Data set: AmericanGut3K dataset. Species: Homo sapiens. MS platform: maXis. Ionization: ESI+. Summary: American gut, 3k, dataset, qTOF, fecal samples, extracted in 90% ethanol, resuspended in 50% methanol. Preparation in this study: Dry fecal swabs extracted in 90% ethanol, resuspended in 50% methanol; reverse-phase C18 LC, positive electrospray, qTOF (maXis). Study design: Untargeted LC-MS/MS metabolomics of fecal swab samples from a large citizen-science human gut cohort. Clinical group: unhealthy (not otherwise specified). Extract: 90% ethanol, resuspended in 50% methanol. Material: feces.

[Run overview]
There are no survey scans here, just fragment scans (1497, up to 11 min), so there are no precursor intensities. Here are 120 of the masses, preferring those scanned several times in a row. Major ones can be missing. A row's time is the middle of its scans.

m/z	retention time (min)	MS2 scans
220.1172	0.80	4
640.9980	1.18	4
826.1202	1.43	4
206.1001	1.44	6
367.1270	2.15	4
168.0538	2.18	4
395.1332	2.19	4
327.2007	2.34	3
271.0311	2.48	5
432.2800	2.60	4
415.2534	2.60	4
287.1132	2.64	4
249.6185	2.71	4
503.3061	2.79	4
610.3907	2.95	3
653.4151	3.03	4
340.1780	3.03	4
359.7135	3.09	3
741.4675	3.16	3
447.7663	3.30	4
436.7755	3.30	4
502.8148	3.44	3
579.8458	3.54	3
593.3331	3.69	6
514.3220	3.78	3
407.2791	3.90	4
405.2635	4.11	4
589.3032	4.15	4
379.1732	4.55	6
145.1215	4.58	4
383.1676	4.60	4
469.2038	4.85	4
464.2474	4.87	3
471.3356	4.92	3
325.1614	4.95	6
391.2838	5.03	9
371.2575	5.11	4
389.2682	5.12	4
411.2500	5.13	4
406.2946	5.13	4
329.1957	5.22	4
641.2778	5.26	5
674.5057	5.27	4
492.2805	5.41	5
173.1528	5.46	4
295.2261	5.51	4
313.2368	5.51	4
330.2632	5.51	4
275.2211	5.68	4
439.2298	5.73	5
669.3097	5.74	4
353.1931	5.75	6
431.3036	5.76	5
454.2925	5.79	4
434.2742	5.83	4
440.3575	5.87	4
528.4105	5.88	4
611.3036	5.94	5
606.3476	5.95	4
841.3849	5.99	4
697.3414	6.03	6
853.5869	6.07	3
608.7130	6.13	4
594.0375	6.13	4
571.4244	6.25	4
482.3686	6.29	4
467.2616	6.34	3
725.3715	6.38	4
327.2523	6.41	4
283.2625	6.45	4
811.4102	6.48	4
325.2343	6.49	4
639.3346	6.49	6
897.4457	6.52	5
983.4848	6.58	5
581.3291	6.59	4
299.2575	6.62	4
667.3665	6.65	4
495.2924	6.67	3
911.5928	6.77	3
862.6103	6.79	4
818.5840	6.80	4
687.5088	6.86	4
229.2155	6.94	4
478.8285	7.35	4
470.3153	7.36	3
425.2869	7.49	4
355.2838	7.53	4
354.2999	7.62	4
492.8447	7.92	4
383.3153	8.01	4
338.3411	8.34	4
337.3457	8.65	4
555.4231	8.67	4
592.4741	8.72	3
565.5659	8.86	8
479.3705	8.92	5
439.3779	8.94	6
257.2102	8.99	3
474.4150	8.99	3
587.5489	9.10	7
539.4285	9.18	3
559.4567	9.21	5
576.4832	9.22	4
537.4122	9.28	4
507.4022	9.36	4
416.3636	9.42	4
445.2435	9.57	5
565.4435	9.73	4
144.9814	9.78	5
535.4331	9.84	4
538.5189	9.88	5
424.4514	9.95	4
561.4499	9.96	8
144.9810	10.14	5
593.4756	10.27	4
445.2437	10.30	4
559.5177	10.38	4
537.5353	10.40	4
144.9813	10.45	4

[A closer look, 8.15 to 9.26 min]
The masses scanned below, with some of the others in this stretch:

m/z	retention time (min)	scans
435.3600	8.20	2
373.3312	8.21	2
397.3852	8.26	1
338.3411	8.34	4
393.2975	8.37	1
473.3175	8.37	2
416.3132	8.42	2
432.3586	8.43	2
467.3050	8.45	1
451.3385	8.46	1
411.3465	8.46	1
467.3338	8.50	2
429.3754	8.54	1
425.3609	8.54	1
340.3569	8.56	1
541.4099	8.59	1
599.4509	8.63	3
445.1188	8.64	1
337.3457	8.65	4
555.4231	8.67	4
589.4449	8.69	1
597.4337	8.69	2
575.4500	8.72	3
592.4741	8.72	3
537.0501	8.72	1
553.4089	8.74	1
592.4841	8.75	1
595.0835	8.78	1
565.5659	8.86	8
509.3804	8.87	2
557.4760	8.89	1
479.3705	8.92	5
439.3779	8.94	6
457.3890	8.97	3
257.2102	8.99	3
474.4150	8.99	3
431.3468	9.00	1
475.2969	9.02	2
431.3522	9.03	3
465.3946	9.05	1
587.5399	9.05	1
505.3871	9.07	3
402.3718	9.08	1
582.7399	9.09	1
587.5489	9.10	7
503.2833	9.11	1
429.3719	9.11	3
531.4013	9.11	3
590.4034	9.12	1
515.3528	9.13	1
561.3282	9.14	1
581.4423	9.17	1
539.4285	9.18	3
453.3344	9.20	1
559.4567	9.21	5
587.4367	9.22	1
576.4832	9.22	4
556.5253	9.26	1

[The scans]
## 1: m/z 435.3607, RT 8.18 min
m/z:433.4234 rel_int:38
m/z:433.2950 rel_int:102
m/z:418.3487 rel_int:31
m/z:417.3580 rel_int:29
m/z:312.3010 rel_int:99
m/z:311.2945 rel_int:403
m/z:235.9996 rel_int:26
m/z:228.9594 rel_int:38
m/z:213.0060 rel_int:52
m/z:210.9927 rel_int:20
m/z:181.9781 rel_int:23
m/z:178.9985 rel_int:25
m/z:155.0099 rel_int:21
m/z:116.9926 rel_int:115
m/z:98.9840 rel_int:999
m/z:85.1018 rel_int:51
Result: Tentatively didodecyl hydrogen phosphate, CCCCCCCCCCCCOP(=O)(O)OCCCCCCCCCCCC or a related isomer (C24H51O4P, [M+H]+). Confidence 0.63.
Peak formulas, by exact mass: 85.1018 = C6H13+ | 98.9840 = H4O4P+

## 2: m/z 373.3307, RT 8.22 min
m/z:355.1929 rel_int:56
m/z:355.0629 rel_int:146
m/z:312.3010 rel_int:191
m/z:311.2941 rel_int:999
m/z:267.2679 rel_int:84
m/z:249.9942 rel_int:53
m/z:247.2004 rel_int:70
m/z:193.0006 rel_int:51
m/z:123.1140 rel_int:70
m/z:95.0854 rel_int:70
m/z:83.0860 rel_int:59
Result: Best ion formula, uncertain: C22H45O4+. Confidence 0.78.
Chance of each structure for C22H44O4 [M+H]+: 2-(2-hydroxyethoxy)ethyl octadecanoate, CCCCCCCCCCCCCCCCCC(=O)OCCOCCO 0.22 | 2-(2-hydroxyethoxy)ethyl 16-methylheptadecanoate, CC(C)CCCCCCCCCCCCCCC(=O)OCCOCCO 0.05 | other 0.73
Peak formulas, by exact mass: 83.0860 = C6H11+ | 95.0854 = C7H11+ | 267.2679 = C18H35O+ | 311.2941 = C20H39O2+ loss of C2H6O2

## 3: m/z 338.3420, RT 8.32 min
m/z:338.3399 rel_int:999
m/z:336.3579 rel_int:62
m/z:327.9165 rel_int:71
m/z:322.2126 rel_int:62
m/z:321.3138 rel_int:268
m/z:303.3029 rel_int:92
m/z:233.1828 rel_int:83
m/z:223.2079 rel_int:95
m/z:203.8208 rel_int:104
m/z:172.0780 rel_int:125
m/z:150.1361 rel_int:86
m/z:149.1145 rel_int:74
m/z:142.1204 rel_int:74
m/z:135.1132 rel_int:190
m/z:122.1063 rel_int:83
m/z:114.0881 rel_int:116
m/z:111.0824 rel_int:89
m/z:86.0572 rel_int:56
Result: Best ion formula, uncertain: C22H44NO+.

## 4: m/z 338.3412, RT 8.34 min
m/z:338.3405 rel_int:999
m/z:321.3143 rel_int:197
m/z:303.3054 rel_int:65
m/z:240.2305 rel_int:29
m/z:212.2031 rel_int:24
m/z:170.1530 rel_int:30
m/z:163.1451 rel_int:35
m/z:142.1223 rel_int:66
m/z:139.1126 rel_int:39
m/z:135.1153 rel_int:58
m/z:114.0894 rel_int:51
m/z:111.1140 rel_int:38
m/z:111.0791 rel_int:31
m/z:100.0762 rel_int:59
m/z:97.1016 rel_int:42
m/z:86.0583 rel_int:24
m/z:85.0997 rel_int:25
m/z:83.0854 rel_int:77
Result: C22H44NO+; most likely C22H43NO as [M+H]+. No structure assigned. Confidence 0.94.
Peak formulas, by exact mass: 83.0854 = C6H11+ | 97.1016 = C7H13+ | 100.0762 = C5H10NO+ | 142.1223 = C8H16NO+ | 170.1530 = C10H20NO+ | 240.2305 = C15H30NO+ loss of C7H14 | 303.3054 = C22H39+ loss of H2O + NH3 | 321.3143 = C22H41O+ loss of NH3 | 338.3405 = precursor

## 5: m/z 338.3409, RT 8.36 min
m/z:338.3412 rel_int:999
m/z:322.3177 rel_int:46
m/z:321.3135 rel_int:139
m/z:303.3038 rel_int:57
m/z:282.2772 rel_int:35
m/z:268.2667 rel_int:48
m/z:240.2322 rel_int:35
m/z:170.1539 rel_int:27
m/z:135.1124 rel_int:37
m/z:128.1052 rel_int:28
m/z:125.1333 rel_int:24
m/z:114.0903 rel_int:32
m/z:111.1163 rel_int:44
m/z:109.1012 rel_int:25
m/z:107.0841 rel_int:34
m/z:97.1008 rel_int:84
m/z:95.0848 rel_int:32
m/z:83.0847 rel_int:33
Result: C22H44NO+; most likely C22H43NO as [M+H]+. No structure assigned. Confidence 0.96. Class: Fatty Acyls.
Peak formulas, by exact mass: 83.0847 = C6H11+ | 95.0848 = C7H11+ | 97.1008 = C7H13+ | 109.1012 = C8H13+ | 111.1163 = C8H15+ | 114.0903 = C6H12NO+ | 170.1539 = C10H20NO+ | 240.2322 = C15H30NO+ loss of C7H14 | 282.2772 = C18H36NO+ loss of C4H8 | 303.3038 = C22H39+ loss of H2O + NH3 | 321.3135 = C22H41O+ loss of NH3 | 338.3412 = precursor

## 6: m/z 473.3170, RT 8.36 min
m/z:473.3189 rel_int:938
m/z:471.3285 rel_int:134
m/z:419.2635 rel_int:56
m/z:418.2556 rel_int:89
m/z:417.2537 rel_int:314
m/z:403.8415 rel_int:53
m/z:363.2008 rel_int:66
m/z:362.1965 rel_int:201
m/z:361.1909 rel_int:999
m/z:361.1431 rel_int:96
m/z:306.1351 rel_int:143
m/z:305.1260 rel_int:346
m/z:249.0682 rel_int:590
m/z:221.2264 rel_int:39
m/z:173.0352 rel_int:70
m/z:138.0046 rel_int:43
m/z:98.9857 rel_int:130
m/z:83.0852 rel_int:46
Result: C29H46O3P+; most likely C29H45O3P as [M+H]+. No structure assigned.

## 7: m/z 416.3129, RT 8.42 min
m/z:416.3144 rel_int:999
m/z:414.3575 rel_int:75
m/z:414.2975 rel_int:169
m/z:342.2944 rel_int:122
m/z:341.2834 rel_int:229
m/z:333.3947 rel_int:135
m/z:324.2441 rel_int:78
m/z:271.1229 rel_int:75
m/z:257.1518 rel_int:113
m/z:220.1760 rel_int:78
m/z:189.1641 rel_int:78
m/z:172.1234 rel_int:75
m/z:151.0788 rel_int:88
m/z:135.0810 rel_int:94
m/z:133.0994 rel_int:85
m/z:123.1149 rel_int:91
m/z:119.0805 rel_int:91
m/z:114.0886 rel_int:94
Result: Best ion formula, uncertain: C26H42NO3+. A better scan would help confirm this.

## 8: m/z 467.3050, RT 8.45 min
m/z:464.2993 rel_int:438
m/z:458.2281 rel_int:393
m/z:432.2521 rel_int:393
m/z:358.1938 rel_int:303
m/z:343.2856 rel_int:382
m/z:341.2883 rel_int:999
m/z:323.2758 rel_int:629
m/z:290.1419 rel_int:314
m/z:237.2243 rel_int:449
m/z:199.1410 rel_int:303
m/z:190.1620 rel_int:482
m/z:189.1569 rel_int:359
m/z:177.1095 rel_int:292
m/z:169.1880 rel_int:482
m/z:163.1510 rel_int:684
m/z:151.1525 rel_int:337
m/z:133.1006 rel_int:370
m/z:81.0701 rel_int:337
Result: Small ions: 133.1006 C10H13+, 81.0701 C6H9+.

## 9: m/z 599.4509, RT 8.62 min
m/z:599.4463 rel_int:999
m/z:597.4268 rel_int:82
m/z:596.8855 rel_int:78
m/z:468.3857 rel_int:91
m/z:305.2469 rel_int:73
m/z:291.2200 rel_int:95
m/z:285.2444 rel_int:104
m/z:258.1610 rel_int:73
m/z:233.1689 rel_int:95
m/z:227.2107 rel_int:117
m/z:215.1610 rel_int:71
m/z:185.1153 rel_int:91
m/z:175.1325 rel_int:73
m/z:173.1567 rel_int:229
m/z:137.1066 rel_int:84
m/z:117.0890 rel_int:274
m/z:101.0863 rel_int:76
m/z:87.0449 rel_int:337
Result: Best ion formula, uncertain: C32H64NaO8+. A better scan would help confirm this.

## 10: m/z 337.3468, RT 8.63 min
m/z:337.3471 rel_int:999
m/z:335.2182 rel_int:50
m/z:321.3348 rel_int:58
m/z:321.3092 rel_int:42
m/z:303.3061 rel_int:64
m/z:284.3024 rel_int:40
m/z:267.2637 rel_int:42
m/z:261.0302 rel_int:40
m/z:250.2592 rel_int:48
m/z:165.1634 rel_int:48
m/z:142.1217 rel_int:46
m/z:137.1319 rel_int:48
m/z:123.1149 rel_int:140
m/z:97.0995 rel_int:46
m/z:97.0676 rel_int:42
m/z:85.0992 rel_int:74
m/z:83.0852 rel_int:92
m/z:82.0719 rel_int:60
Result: Best ion formula, uncertain: C23H45O+. A better scan would help confirm this.

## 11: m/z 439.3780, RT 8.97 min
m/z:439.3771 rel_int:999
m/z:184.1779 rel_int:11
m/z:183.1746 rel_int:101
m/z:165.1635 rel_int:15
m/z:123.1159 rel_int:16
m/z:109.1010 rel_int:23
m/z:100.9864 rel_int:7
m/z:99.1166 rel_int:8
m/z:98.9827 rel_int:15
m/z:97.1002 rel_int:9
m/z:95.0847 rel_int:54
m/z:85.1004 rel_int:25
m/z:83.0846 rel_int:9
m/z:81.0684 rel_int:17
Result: The ion is C27H51O4+. May be an in-source fragment. Confidence 0.99.
Peak formulas, by exact mass: 83.0846 = C6H11+ | 85.1004 = C6H13+ | 95.0847 = C7H11+ | 97.1002 = C7H13+ | 99.1166 = C7H15+ | 100.9864 = C3HO4+ | 109.1010 = C8H13+ | 123.1159 = C9H15+ | 165.1635 = C12H21+ | 183.1746 = C12H23O+ | 439.3771 = precursor

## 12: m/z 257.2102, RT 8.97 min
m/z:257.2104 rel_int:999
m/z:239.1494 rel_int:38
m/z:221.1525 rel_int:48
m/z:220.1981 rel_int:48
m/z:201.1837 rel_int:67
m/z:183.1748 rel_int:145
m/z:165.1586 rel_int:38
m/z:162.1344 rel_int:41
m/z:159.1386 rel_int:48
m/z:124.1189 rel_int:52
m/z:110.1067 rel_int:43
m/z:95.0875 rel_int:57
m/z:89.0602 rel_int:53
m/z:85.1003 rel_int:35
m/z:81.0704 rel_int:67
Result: The ion is C15H29O3+. May be an in-source fragment. Confidence 0.91.
Peak formulas, by exact mass: 81.0704 = C6H9+ | 85.1003 = C6H13+ | 159.1386 = C9H19O2+ loss of C6H10O | 183.1748 = C12H23O+ loss of C3H6O2 | 201.1837 = C12H25O2+ loss of C3H4O | 257.2104 = precursor

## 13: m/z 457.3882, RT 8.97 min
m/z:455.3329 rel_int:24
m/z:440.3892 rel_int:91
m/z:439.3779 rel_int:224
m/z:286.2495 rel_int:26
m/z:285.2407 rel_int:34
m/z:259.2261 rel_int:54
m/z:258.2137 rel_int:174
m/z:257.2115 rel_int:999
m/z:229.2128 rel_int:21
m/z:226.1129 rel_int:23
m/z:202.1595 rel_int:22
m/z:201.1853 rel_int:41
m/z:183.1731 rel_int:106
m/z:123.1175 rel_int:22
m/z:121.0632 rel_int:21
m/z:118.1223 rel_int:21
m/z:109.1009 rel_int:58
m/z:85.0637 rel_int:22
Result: C27H53O5+; most likely C27H52O5 as [M+H]+. No structure assigned. Confidence 0.96.
Peak formulas, by exact mass: 109.1009 = C8H13+ | 183.1731 = C12H23O+ | 201.1853 = C12H25O2+ | 257.2115 = C15H29O3+ | 259.2261 = C15H31O3+ | 439.3779 = C27H51O4+ loss of H2O

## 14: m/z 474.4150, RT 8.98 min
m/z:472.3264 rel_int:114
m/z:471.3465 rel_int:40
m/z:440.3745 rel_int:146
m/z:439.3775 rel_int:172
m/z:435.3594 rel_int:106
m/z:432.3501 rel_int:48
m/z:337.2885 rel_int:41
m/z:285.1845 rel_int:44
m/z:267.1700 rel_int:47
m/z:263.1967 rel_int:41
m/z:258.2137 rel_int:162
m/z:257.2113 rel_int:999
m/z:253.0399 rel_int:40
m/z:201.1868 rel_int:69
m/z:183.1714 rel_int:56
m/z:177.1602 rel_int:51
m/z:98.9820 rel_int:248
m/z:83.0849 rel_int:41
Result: Comes out with scan 13, and the two masses fit one molecule, C27H52O5, as [M+H]+ there and [M+NH4]+ here. The fragments point to diacylglycerol: DG 12:0_12:0, C27H52O5, [M+NH4]+.
Peak formulas, by exact mass: 83.0849 = C6H11+ | 257.2113 = C15H29O3+ | 439.3775 = C27H51O4+ loss of H2O + NH3 | 440.3745 = C26H50NO4+

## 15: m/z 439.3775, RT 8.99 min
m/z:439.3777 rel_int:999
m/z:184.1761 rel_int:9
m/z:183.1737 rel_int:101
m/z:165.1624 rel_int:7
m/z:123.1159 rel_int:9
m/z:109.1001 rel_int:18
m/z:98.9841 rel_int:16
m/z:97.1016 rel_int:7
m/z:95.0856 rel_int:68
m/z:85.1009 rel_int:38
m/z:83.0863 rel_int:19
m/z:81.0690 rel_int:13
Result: Appears at about the same time as scan 14, and the two masses fit one molecule, C27H52O5, as [M+NH4]+ there and [M+H-H2O]+ here. That would make the ion C27H51O4+.
Peak formulas, by exact mass: 81.0690 = C6H9+ | 83.0863 = C6H11+ | 85.1009 = C6H13+ | 95.0856 = C7H11+ | 97.1016 = C7H13+ | 109.1001 = C8H13+ | 123.1159 = C9H15+ | 165.1624 = C12H21+ | 183.1737 = C12H23O+ | 439.3777 = precursor

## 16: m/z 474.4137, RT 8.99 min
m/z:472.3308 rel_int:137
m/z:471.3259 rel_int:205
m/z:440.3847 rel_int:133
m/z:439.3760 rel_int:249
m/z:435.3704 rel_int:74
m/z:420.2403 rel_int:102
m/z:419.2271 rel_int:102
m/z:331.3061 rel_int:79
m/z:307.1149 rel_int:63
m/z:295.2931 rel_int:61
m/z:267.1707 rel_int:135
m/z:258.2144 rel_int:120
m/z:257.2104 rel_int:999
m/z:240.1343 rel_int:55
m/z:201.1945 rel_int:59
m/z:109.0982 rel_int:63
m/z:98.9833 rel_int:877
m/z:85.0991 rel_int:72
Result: Comes out with scan 13, and the two masses fit one molecule, C27H52O5, as [M+H]+ there and [M+NH4]+ here. [M+NH4]+ of DG 12:0_12:0, C27H52O5 (rule-based lipid annotation).
Peak formulas, by exact mass: 257.2104 = C15H29O3+ | 439.3760 = C27H51O4+ loss of H2O + NH3

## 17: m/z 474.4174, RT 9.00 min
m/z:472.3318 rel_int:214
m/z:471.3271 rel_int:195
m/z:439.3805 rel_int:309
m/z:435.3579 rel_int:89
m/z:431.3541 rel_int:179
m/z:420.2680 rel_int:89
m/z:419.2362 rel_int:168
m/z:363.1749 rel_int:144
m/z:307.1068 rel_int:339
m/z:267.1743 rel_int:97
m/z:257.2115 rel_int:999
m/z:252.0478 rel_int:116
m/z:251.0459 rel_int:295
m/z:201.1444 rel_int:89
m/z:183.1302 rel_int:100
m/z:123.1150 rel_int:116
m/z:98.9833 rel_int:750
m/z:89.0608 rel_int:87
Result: Elutes with scan 13, and the two masses fit one molecule, C27H52O5, as [M+H]+ there and [M+NH4]+ here. [M+NH4]+ of DG 12:0_12:0, C27H52O5 (rule-based lipid annotation). The spectrum gives chain length, not branching or attachment site.
Peak formulas, by exact mass: 257.2115 = C15H29O3+

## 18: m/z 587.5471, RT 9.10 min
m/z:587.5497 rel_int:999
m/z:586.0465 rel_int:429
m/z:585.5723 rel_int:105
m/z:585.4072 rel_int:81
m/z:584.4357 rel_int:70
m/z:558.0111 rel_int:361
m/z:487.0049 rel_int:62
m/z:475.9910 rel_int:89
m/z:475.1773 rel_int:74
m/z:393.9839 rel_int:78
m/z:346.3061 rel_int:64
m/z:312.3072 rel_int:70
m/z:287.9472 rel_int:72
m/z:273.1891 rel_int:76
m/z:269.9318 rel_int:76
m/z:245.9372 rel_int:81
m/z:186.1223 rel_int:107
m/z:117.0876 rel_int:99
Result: Best ion formula, uncertain: C36H72N2NaO2+. Another ion of the same compound would help confirm this. Some main peaks are unassigned, so the spectrum may be mixed.

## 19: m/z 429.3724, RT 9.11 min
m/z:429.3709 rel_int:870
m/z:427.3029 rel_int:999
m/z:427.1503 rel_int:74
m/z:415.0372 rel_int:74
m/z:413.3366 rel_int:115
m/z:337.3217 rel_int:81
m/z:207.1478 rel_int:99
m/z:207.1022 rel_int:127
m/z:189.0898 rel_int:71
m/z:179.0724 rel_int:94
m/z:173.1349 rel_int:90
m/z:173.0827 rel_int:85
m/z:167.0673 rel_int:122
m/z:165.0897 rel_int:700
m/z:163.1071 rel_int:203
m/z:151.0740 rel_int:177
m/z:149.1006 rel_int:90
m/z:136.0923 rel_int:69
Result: Best ion formula, uncertain: C29H49O2+.

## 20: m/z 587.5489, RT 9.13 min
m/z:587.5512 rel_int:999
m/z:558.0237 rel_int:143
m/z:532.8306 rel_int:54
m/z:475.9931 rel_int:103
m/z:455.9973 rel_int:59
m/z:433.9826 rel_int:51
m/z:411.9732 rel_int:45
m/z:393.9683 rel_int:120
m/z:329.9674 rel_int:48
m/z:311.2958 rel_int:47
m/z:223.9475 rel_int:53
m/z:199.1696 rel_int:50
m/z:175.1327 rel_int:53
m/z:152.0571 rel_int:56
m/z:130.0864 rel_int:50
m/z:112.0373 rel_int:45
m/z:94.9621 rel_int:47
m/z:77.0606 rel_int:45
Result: Best ion formula, uncertain: C36H72N2NaO2+. Another ion of the same compound would help confirm this.

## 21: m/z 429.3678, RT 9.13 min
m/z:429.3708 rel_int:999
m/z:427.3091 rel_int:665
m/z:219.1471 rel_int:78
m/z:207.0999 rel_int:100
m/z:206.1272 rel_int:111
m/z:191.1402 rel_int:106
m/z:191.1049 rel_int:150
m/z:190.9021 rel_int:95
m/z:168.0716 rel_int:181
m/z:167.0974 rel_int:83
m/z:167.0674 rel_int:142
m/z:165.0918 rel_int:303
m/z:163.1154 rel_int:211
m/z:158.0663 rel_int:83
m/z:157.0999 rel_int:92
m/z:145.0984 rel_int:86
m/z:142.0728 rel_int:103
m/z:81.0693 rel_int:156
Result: Small ions: 81.0693 C6H9+.

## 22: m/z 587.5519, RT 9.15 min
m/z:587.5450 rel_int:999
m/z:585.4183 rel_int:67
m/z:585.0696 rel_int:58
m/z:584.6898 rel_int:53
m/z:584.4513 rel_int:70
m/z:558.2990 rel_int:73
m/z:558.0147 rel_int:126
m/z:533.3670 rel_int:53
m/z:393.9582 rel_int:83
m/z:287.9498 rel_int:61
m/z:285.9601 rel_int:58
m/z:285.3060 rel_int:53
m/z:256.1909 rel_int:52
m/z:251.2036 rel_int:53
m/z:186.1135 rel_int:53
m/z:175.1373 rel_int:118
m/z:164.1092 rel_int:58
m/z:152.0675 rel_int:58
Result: Best ion formula, uncertain: C36H72N2NaO2+. Another ion of the same compound would help confirm this.

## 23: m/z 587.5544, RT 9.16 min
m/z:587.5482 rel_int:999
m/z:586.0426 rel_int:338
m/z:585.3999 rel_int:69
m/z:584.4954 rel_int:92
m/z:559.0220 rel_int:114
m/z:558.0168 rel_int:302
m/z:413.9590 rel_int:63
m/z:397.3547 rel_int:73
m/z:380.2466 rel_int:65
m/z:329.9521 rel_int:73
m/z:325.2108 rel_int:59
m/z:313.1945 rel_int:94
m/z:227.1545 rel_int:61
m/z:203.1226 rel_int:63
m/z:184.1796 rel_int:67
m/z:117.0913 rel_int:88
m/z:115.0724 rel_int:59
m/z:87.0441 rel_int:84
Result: Small ions: 117.0913 C6H13O2+, 87.0441 C4H7O2+.

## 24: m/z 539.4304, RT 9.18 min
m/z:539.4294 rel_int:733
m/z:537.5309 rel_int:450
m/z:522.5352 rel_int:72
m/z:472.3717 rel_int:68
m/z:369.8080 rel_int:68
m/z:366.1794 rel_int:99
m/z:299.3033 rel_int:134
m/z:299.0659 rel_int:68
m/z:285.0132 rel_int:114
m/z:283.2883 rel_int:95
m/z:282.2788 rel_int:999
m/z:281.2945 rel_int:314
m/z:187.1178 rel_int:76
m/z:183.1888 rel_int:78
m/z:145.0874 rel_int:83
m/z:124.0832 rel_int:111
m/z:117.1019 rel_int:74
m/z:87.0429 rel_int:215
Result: Small ions: 117.1019 C5H13N2O+, 87.0429 C4H7O2+.

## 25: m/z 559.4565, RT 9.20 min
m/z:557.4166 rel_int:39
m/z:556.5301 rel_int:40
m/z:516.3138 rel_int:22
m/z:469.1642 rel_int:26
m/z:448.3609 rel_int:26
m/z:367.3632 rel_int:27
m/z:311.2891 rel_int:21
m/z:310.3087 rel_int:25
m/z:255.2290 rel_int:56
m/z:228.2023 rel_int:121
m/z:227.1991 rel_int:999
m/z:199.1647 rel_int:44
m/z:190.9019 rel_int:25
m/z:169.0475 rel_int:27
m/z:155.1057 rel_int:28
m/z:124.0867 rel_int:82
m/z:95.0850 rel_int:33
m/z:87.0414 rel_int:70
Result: The ion is C32H63O7+. A better scan would help confirm this. Confidence 0.92.
Chance of each structure for C32H62O7 [M+H]+: CCCCCCCCCCCC(=O)OCCOCCOCCOCCOC(=O)CCCCCCCCCCC 0.17 | other 0.83
Peak formulas, by exact mass: 227.1991 = C14H27O2+

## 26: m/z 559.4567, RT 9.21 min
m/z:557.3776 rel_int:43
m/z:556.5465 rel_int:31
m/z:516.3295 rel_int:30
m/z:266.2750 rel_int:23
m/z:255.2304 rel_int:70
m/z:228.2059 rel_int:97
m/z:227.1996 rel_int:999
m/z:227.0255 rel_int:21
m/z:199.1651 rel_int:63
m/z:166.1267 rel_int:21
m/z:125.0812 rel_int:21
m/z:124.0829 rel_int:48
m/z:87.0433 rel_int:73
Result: Best ion formula, uncertain: C32H63O7+. A better scan would help confirm this. Confidence 0.85.
Chance of each structure for C32H62O7 [M+H]+: CCCCCCCCCCCC(=O)OCCOCCOCCOCCOC(=O)CCCCCCCCCCC 0.18 | other 0.82
Peak formulas, by exact mass: 87.0433 = C4H7O2+ | 227.1996 = C14H27O2+ | 255.2304 = C16H31O2+

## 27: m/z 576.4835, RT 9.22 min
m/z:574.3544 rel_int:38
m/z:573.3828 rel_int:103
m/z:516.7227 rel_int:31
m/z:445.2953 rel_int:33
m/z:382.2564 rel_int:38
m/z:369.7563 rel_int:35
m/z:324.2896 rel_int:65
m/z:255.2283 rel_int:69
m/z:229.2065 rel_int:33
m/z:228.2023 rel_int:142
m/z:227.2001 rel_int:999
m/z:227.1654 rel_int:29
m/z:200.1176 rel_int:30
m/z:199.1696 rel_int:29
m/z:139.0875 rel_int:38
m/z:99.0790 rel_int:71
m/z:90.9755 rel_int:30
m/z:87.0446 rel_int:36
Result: Best ion formula, uncertain: C32H66NO7+. Another ion of the same compound would help confirm this. Confidence 0.89.
Peak formulas, by exact mass: 227.2001 = C14H27O2+

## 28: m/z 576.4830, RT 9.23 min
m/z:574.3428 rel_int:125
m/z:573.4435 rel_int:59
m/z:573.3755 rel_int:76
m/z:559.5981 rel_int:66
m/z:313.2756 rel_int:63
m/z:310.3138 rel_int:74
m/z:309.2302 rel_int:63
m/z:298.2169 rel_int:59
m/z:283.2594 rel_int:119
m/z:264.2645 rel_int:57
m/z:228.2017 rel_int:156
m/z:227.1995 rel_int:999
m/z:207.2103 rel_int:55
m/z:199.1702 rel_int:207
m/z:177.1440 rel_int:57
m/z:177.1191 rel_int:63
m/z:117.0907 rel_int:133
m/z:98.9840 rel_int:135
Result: Best ion formula, uncertain: C32H66NO7+. Confidence 0.70.
Peak formulas, by exact mass: 117.0907 = C6H13O2+ | 207.2103 = C15H27+ | 227.1995 = C14H27O2+ | 298.2169 = C20H28NO+

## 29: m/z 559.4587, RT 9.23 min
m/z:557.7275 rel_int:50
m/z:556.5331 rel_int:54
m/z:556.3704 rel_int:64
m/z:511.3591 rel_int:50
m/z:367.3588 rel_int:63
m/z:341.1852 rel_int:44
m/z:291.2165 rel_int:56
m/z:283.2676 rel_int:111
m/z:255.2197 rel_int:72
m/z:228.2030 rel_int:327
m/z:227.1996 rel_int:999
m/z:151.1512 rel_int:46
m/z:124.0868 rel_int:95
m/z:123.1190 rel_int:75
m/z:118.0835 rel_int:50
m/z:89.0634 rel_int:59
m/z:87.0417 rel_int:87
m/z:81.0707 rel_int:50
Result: Best ion formula, uncertain: C32H63O7+. Confidence 0.56.
Chance of each structure for C32H62O7 [M+H]+: CCCCCCCCCCCC(=O)OCCOCCOCCOCCOC(=O)CCCCCCCCCCC 0.14 | other 0.86
Peak formulas, by exact mass: 81.0707 = C6H9+ | 227.1996 = C14H27O2+ | 291.2165 = C15H31O5+

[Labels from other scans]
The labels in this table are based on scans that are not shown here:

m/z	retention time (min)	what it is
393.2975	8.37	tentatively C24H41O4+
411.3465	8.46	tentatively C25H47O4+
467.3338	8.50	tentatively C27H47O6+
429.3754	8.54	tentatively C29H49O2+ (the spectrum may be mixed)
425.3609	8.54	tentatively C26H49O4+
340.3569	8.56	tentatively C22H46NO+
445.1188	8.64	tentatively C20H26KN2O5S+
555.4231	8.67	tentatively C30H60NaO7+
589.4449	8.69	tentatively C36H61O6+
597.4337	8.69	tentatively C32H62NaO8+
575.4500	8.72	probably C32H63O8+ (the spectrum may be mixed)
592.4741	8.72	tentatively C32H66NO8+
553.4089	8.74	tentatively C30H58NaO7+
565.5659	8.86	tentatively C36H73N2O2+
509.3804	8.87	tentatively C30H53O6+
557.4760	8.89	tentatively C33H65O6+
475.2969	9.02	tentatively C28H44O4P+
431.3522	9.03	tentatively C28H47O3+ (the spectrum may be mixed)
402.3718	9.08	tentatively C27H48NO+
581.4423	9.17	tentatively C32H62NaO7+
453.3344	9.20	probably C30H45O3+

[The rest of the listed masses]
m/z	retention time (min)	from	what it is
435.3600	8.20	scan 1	tentatively didodecyl hydrogen phosphate or an isomer, C24H51O4P [M+H]+, usually a lab contaminant
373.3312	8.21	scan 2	tentatively C22H45O4+
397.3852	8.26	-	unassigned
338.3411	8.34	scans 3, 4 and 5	probably C22H43NO [M+H]+
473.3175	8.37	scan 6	probably C29H45O3P [M+H]+
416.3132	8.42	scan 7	tentatively C26H42NO3+
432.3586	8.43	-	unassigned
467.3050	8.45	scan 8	unassigned
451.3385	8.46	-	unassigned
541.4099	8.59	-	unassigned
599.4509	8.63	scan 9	tentatively C32H64NaO8+
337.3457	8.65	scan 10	tentatively C23H45O+
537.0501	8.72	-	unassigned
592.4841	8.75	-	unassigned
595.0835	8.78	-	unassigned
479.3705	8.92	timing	probably [M+Na]+ of the molecule that gives 474.4150 (DG 12:0_12:0)
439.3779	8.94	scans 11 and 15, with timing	probably [M+H-H2O]+ of the molecule that gives 474.4150 (DG 12:0_12:0)
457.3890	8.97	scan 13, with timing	probably [M+H]+ of the molecule that gives 474.4150 (DG 12:0_12:0)
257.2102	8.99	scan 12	C15H29O3+
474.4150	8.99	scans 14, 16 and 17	DG 12:0_12:0, C27H52O5 [M+NH4]+
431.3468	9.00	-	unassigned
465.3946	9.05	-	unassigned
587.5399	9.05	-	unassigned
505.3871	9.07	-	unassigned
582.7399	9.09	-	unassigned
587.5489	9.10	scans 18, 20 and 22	tentatively C36H72N2NaO2+ (the spectrum may be mixed)
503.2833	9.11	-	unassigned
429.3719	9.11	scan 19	tentatively C29H49O2+
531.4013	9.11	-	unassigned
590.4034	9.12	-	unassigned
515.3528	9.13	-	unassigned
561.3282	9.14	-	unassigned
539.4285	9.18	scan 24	unassigned
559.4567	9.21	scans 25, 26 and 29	probably C32H63O7+
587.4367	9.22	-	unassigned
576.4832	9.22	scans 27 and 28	tentatively C32H66NO7+
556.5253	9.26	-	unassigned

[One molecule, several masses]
- At 8.99 min, 4 masses probably come from one molecule, DG 12:0_12:0 (C27H52O5): 474.4150 [M+NH4]+, 457.3890 [M+H]+, 479.3705 [M+Na]+ and 439.3779 [M+H-H2O]+.